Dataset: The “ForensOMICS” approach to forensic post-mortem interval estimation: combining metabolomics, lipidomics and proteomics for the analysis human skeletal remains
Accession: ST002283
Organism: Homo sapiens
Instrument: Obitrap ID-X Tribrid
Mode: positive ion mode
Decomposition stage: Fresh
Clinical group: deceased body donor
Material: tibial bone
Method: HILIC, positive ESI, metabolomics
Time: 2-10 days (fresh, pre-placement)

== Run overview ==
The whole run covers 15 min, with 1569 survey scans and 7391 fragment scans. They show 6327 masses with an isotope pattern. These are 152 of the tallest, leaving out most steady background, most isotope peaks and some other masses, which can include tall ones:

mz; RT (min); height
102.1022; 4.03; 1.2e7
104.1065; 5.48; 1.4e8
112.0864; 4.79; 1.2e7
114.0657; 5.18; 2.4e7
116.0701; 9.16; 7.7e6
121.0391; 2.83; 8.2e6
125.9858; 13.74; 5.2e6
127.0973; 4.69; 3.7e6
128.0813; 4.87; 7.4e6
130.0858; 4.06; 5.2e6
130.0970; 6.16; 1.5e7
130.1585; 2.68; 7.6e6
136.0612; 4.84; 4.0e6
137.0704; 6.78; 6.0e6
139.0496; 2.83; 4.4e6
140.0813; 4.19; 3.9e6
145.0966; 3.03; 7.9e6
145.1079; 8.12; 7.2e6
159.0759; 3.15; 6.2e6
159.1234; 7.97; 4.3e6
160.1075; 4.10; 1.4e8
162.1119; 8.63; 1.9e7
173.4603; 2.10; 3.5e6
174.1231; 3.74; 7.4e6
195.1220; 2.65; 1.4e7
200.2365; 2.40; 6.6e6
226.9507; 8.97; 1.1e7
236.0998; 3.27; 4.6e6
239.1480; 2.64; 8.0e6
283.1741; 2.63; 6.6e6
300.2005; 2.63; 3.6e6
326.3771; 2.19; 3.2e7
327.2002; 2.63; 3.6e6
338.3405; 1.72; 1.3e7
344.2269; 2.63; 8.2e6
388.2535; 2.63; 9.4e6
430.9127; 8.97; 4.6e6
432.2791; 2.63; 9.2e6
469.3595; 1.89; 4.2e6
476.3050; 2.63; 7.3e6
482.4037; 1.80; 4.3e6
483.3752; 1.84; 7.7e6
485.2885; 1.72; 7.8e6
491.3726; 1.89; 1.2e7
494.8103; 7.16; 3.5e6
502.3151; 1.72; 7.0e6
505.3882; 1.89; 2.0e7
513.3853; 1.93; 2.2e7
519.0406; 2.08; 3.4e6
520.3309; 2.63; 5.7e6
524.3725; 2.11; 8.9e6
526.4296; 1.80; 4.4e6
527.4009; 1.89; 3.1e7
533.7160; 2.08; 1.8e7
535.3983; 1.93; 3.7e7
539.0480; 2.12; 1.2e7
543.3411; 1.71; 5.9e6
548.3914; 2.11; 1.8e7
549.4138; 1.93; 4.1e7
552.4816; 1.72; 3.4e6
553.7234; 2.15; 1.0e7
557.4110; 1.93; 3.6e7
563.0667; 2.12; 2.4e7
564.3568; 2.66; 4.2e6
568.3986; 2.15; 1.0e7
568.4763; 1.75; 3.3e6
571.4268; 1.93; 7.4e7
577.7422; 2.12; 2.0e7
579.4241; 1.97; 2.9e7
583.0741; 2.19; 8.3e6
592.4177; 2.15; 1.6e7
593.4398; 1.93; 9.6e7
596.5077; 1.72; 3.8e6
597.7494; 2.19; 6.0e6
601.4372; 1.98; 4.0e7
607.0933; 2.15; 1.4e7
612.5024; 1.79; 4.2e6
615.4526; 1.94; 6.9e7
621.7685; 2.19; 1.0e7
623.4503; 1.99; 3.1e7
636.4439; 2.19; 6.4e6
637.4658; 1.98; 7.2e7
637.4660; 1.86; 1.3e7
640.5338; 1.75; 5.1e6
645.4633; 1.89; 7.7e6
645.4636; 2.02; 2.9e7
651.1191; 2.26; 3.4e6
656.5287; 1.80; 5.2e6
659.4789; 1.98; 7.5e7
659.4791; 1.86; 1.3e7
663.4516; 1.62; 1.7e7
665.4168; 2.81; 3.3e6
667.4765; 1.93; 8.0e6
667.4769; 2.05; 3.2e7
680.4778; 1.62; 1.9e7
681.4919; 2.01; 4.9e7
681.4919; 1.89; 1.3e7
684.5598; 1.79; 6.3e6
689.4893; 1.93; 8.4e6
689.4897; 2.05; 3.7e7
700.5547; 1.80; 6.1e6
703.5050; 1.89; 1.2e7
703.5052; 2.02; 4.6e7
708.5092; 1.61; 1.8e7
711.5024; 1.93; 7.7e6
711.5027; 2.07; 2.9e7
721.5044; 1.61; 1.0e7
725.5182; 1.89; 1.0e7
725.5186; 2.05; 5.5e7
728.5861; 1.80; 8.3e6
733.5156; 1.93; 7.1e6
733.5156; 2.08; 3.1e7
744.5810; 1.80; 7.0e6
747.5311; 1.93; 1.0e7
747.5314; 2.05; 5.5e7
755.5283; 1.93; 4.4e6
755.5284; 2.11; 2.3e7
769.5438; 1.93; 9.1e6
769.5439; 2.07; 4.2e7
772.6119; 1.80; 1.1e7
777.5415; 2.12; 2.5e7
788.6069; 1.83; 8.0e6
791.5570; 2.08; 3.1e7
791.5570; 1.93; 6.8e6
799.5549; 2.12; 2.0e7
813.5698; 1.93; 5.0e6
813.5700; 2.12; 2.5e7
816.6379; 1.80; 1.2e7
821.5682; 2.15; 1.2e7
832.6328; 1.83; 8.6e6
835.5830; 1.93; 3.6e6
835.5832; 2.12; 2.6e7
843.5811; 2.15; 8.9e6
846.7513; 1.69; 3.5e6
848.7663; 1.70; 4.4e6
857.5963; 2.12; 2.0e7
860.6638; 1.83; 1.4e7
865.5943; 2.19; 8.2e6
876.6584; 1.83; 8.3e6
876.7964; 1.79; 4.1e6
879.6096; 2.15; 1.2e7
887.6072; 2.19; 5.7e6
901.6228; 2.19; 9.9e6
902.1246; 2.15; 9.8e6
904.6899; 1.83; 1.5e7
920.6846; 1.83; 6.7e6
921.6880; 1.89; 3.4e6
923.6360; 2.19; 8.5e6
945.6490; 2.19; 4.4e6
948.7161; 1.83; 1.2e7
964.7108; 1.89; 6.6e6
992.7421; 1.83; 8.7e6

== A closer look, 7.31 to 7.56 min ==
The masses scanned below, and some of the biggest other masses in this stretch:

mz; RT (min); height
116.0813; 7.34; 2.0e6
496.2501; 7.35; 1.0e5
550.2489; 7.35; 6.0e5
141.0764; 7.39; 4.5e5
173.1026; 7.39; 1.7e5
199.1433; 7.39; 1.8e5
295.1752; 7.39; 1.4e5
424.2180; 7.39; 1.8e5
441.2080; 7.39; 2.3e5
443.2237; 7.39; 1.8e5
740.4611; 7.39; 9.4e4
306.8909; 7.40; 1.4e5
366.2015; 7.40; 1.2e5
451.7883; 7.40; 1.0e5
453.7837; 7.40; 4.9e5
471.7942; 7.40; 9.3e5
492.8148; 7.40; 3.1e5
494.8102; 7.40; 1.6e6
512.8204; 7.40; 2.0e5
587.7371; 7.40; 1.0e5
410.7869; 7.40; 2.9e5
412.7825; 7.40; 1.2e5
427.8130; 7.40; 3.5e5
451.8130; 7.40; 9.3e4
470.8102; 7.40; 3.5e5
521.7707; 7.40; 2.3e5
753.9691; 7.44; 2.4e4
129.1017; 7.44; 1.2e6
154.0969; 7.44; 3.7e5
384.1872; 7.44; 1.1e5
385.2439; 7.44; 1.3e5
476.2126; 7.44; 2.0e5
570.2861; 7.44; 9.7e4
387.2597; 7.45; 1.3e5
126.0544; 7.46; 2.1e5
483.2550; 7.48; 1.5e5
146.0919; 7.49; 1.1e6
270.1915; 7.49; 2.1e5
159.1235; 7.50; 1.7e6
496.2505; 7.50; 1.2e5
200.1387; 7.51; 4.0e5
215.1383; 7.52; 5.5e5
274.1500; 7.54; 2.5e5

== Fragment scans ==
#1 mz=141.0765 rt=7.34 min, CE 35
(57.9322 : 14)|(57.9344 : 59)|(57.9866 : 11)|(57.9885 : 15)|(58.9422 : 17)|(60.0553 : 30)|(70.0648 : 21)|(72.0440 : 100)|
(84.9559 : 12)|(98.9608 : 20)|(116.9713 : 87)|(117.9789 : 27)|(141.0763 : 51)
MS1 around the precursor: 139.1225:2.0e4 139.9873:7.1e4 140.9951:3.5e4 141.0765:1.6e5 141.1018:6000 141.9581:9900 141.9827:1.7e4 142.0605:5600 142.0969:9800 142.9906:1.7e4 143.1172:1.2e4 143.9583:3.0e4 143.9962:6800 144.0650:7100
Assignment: Ion formula probably C5H9N4O+. Much of the strong signal is not assigned to this ion.

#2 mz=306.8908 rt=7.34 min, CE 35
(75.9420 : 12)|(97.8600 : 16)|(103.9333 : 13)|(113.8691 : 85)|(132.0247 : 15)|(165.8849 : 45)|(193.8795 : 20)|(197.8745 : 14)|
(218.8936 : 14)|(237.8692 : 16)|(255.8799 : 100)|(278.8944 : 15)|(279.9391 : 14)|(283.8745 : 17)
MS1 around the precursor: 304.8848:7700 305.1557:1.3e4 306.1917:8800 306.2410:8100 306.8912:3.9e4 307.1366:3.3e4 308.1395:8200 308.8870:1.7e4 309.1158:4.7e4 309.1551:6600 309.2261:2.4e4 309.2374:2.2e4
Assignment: Likely inorganic or metal-containing ion. Estimated probability 0.80. The spectrum may be mixed.

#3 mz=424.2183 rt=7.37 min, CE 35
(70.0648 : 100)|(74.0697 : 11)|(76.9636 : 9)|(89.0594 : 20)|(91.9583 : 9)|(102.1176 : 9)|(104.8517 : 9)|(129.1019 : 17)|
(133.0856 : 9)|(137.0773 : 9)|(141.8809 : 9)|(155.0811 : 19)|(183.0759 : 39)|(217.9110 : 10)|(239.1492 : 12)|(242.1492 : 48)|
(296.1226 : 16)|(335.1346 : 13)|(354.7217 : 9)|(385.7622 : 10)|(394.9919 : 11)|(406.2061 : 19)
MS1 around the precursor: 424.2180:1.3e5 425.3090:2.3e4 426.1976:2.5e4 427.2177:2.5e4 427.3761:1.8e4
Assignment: Precursor loses H2O to 406.2061.

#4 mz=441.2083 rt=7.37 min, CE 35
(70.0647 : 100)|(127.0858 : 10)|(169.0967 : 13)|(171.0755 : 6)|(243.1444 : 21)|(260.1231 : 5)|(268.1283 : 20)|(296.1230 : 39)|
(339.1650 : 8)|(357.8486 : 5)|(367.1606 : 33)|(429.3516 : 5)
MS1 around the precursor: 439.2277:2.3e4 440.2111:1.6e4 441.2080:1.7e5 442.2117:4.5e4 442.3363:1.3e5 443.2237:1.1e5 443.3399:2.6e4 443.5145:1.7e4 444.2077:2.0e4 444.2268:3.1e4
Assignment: Unknown.

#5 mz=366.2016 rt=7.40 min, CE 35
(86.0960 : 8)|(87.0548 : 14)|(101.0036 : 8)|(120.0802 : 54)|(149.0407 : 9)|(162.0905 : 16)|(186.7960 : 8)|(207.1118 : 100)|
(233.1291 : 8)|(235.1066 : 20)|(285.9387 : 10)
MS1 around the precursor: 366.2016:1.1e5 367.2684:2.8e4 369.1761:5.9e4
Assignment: C18H28N3O5+; most likely C18H27N3O5 as [M+H]+. No structure assigned. Estimated probability 0.97.
Structure candidates for C18H27N3O5 [M+H]+, most likely first:
  Ser-Phe-Leu, CC(C)CC(NC(=O)C(Cc1ccccc1)NC(=O)C(N)CO)C(=O)O 20%
  Ser-Phe-Ile, CCC(C)C(NC(=O)C(Cc1ccccc1)NC(=O)C(N)CO)C(=O)O 14%
  other 66%
Fragment ions:
  86.0960: C5H12N+
  87.0548: C3H7N2O+
  120.0802: C8H10N+
  162.0905: C10H12NO+
  207.1118: C11H15N2O2+ loss of C7H13NO3
  235.1066: C12H15N2O3+ loss of C6H13NO2

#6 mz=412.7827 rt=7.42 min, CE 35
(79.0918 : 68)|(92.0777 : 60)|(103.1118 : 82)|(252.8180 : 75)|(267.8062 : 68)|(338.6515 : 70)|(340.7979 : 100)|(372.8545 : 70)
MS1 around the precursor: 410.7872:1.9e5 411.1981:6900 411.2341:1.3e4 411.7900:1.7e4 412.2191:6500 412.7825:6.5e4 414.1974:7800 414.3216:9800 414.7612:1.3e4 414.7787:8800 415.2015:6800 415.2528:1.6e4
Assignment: Likely inorganic or metal-containing ion. Estimated probability 0.65.

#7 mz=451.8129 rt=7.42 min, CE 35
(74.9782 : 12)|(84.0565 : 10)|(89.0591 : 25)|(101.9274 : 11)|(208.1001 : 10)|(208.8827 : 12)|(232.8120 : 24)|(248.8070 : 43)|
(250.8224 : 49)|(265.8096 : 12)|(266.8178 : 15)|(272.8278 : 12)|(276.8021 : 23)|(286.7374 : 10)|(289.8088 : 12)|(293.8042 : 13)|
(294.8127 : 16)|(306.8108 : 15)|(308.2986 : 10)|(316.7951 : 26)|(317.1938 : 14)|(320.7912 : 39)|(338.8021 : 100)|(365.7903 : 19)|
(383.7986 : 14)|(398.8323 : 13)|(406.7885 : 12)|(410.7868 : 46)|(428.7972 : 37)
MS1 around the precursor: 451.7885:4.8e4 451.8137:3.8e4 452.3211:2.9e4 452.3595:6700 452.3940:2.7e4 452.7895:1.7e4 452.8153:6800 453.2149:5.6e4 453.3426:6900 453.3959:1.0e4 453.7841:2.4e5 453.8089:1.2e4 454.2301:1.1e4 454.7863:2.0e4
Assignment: Likely inorganic or metal-containing ion. Estimated probability 0.65. The spectrum may be mixed.

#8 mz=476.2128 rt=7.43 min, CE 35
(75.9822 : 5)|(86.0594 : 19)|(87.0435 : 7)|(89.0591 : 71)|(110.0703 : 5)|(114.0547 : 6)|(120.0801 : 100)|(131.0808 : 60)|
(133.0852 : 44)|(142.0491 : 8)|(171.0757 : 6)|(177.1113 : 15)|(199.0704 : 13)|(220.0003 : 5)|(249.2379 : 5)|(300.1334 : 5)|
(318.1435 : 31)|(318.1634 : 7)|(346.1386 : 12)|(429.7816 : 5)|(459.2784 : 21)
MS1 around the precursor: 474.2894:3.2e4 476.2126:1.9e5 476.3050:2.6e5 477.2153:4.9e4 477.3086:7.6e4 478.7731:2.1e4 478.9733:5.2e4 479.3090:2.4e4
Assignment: Ion formula probably C22H30N5O7+. Estimated probability 0.70. The spectrum may be mixed.
Fragment ions:
  86.0594: C4H8NO+
  87.0435: C4H7O2+
  89.0591: C4H9O2+
  110.0703: C5H8N3+
  114.0547: C5H8NO2+
  120.0801: C8H10N+
  131.0808: C5H11N2O2+
  133.0852: C6H13O3+
  142.0491: C6H8NO3+
  171.0757: C7H11N2O3+
  177.1113: C8H17O4+
  199.0704: C8H11N2O4+
  300.1334: C16H18N3O3+ loss of C6H12N2O4
  318.1435: C16H20N3O4+ loss of C6H10N2O3
  318.1634: C13H24N3O6+ loss of C9H6N2O
  346.1386: C17H20N3O5+ loss of C5H10N2O2

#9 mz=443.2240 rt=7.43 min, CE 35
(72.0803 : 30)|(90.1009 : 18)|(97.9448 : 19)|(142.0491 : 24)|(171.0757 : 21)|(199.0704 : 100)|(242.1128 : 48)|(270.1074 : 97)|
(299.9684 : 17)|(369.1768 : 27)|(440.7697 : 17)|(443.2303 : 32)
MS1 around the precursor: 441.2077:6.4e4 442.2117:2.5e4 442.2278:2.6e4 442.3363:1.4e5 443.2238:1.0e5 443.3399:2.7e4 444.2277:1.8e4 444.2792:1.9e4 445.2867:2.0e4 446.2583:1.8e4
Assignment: Not annotated.

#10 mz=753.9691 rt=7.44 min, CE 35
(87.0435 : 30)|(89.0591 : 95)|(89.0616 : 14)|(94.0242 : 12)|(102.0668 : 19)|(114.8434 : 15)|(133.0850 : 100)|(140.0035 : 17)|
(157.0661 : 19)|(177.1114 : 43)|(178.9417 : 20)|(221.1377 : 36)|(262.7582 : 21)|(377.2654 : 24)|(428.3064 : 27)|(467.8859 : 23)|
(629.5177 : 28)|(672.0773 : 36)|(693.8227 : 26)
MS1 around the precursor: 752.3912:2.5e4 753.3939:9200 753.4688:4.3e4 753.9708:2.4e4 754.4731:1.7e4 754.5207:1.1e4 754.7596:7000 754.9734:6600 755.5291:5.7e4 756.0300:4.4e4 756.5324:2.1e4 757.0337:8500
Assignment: Not annotated. The spectrum may be mixed.

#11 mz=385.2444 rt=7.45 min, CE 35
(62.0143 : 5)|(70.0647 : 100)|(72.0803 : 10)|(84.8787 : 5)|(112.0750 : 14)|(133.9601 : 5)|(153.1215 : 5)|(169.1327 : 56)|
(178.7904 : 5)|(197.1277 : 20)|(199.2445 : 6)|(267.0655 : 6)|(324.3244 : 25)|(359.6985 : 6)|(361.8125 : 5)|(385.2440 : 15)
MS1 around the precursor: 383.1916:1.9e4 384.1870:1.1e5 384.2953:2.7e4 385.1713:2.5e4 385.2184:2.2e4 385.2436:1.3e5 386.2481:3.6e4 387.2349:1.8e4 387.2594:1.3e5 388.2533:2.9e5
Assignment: Ion formula probably C18H33N4O5+. Estimated probability 0.66.
Fragment ions:
  70.0647: C4H8N+
  72.0803: C4H10N+
  112.0750: C6H10NO+
  169.1327: C9H17N2O+
  197.1277: C10H17N2O2+ loss of C8H16N2O3
  385.2440: C18H33N4O5+ precursor

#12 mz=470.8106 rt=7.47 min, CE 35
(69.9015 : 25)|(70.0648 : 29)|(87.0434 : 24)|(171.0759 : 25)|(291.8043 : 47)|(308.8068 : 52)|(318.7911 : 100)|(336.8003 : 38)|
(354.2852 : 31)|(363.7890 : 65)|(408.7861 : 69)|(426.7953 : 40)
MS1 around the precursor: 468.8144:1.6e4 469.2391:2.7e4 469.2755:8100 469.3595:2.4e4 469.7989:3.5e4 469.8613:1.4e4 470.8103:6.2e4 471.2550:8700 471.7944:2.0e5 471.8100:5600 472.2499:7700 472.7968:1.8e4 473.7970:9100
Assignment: Likely inorganic or metal-containing ion. Estimated probability 0.80.

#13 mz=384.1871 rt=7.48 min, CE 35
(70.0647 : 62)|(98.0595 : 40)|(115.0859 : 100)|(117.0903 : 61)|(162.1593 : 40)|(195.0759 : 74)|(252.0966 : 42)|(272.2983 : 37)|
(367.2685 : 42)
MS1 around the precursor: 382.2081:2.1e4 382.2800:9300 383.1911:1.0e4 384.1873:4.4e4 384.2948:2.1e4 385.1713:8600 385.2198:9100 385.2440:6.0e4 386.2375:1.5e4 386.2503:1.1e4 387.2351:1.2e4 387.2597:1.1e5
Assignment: C16H26N5O6+; most likely C16H25N5O6 as [M+H]+. No structure assigned. This scan alone may not settle the call. Estimated probability 0.73.
Structure candidates for C16H25N5O6 [M+H]+, most likely first:
  CC(NC(=O)C1CCCN1C(=O)CNC(=O)C1CC(O)CN1C=O)C(N)=O (in silico) 14%
  other 86%
Fragment ions:
  70.0647: C4H8N+
  98.0595: C5H8NO+
  115.0859: C5H11N2O+
  117.0903: C6H13O2+
  162.1593: C7H20N3O+
  195.0759: C9H11N2O3+ loss of C7H15N3O3
  252.0966: C11H14N3O4+ loss of C5H12N2O2

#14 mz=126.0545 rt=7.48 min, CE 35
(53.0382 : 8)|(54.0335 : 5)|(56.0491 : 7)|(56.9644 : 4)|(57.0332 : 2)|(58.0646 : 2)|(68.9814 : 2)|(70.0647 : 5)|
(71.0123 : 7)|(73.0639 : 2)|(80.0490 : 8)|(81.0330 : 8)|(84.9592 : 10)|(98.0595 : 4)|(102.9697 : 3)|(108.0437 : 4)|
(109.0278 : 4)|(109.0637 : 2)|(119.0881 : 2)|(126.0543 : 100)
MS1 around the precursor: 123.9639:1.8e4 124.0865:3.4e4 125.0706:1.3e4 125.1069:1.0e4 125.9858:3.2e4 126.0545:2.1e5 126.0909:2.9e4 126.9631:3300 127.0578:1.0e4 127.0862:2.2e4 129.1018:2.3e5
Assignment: C6H8NO2+; most likely C6H7NO2 as [M+H]+. No structure assigned. Estimated probability 0.78.
Structure candidates for C6H7NO2 [M+H]+, most likely first:
  7-methyl-4H-1,4-oxazepin-5-one, CC1=CC(=O)NC=CO1 9%
  2-methyl-4H-1,4-oxazepin-5-one, CC1=CNC(=O)C=CO1 6%
  Cc1occc(=O)c1N (in silico) 4%
  2-methyl-1,4-oxazepin-6-ol, CC1=CN=CC(O)=CO1 3%
  Cc1c(N)occc1=O (in silico) 3%
  other 75%
Fragment ions:
  53.0382: C4H5+ loss of C2H3NO2
  54.0335: C3H4N+ loss of C3H4O2
  56.0491: C3H6N+ loss of C3H2O2
  57.0332: C3H5O+ loss of C3H3NO
  70.0647: C4H8N+ loss of C2O2
  71.0123: C3H3O2+ loss of C3H5N
  80.0490: C5H6N+ loss of CH2O2
  81.0330: C5H5O+ loss of CH3NO
  98.0595: C5H8NO+ loss of CO
  108.0437: C6H6NO+ loss of H2O
  109.0278: C6H5O2+ loss of NH3
  126.0543: C6H8NO2+ precursor

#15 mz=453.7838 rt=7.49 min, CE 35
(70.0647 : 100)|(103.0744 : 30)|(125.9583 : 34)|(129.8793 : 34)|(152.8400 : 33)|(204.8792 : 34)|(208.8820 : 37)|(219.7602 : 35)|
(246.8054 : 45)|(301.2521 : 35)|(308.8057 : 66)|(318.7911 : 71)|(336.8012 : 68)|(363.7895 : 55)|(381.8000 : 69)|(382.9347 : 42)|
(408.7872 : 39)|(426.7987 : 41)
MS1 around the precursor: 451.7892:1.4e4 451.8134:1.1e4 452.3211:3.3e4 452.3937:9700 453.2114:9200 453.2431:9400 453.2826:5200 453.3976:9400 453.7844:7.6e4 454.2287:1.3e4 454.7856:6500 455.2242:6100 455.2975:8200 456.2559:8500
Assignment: Likely inorganic or metal-containing ion. Estimated probability 0.65.

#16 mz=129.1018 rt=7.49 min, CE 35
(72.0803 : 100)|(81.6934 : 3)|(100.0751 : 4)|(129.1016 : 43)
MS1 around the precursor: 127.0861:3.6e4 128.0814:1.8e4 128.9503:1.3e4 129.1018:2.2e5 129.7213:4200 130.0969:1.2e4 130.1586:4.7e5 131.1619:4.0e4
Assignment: C6H13N2O+; most likely C6H12N2O as [M+H]+. No structure assigned. Estimated probability 0.98.
Structure candidates for C6H12N2O [M+H]+, most likely first:
  2-amino-1-pyrrolidin-1-ylethanone, NCC(=O)N1CCCC1 32%
  other 68%
Fragment ions:
  72.0803: C4H10N+ loss of C2H3NO
  129.1016: C6H13N2O+ precursor

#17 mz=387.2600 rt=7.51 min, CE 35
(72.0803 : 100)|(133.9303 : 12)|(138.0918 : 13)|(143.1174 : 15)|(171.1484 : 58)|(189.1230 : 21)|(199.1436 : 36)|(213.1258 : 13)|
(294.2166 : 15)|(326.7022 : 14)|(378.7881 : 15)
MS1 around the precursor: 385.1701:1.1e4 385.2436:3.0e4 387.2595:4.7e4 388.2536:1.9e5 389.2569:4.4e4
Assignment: C18H35N4O5+; most likely C18H34N4O5 as [M+H]+. No structure assigned. Estimated probability 0.89.
Fragment ions:
  72.0803: C4H10N+
  143.1174: C7H15N2O+
  171.1484: C9H19N2O+
  189.1230: C8H17N2O3+ loss of C10H18N2O2
  199.1436: C10H19N2O2+ loss of C8H16N2O3
  213.1258: C15H17O+
  294.2166: C16H28N3O2+ loss of C2H7NO3

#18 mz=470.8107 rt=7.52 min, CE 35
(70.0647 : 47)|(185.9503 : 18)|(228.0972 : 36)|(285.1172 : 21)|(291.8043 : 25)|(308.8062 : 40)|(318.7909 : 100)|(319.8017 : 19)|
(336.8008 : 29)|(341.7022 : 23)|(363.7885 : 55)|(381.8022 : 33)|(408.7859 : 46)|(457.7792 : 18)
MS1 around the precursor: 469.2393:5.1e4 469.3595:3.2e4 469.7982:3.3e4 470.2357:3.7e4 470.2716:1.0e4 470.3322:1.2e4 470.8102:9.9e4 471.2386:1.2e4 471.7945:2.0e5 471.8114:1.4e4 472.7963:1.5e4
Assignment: Likely inorganic or metal-containing ion. Estimated probability 0.80.

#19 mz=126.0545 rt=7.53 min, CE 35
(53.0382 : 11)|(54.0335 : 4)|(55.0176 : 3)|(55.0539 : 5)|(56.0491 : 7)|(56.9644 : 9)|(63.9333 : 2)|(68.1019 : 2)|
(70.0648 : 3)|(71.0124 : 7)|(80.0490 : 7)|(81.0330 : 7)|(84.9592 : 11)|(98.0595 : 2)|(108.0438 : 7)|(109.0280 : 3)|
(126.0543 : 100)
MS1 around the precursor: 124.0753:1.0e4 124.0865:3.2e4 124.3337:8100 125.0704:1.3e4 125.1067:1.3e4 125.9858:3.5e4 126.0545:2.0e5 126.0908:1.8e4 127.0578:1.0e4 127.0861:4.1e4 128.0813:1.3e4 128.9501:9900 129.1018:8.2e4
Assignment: C6H8NO2+; most likely C6H7NO2 as [M+H]+. No structure assigned. Estimated probability 0.79.
Structure candidates for C6H7NO2 [M+H]+, most likely first:
  7-methyl-4H-1,4-oxazepin-5-one, CC1=CC(=O)NC=CO1 9%
  2-methyl-4H-1,4-oxazepin-5-one, CC1=CNC(=O)C=CO1 6%
  Cc1occc(=O)c1N (in silico) 4%
  2-methyl-1,4-oxazepin-6-ol, CC1=CN=CC(O)=CO1 3%
  Cc1c(N)occc1=O (in silico) 3%
  other 75%
Fragment ions:
  53.0382: C4H5+ loss of C2H3NO2
  54.0335: C3H4N+ loss of C3H4O2
  55.0176: C3H3O+ loss of C3H5NO
  55.0539: C4H7+ loss of C2HNO2
  56.0491: C3H6N+ loss of C3H2O2
  70.0648: C4H8N+ loss of C2O2
  71.0124: C3H3O2+ loss of C3H5N
  80.0490: C5H6N+ loss of CH2O2
  81.0330: C5H5O+ loss of CH3NO
  98.0595: C5H8NO+ loss of CO
  108.0438: C6H6NO+ loss of H2O
  109.0280: C6H5O2+ loss of NH3
  126.0543: C6H8NO2+ precursor

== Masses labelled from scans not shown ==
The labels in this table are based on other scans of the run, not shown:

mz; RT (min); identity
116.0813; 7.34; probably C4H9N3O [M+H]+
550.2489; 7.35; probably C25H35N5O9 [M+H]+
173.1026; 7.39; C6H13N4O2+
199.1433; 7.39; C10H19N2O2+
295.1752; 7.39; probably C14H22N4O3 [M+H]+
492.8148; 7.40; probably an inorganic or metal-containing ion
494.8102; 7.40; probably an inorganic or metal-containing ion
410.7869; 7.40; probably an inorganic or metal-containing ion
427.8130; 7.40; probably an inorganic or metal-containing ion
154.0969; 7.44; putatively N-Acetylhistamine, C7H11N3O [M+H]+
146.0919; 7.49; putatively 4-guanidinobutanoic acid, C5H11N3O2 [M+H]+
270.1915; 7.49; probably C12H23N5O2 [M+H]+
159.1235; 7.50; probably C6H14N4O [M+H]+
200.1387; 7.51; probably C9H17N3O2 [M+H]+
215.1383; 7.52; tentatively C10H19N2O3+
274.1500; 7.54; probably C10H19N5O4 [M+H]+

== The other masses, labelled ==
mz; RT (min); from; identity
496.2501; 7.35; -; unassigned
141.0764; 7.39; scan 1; tentatively C5H9N4O+ (the spectrum may be mixed)
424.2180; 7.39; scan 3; unassigned
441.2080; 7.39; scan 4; unassigned
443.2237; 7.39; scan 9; unassigned
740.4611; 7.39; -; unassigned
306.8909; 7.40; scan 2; probably an inorganic or metal-containing ion
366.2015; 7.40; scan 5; probably C18H27N3O5 [M+H]+
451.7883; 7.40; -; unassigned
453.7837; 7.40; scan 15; probably an inorganic or metal-containing ion
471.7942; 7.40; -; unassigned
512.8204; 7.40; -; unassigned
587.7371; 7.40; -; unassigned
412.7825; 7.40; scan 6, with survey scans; probably an isotope peak of 410.7869
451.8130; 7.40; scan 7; probably an inorganic or metal-containing ion
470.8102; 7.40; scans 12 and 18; probably an inorganic or metal-containing ion
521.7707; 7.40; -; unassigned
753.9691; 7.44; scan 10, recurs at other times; unassigned (perhaps background, or a peak's tail)
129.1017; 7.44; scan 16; probably C6H12N2O [M+H]+
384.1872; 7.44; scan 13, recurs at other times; probably C16H25N5O6 [M+H]+ (perhaps background, or a peak's tail)
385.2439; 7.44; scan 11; tentatively C18H33N4O5+
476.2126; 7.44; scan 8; tentatively C22H30N5O7+ (the spectrum may be mixed)
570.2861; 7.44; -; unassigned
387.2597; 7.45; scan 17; probably C18H34N4O5 [M+H]+
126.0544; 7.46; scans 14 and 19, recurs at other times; probably C6H7NO2 [M+H]+ (perhaps background, or a peak's tail)
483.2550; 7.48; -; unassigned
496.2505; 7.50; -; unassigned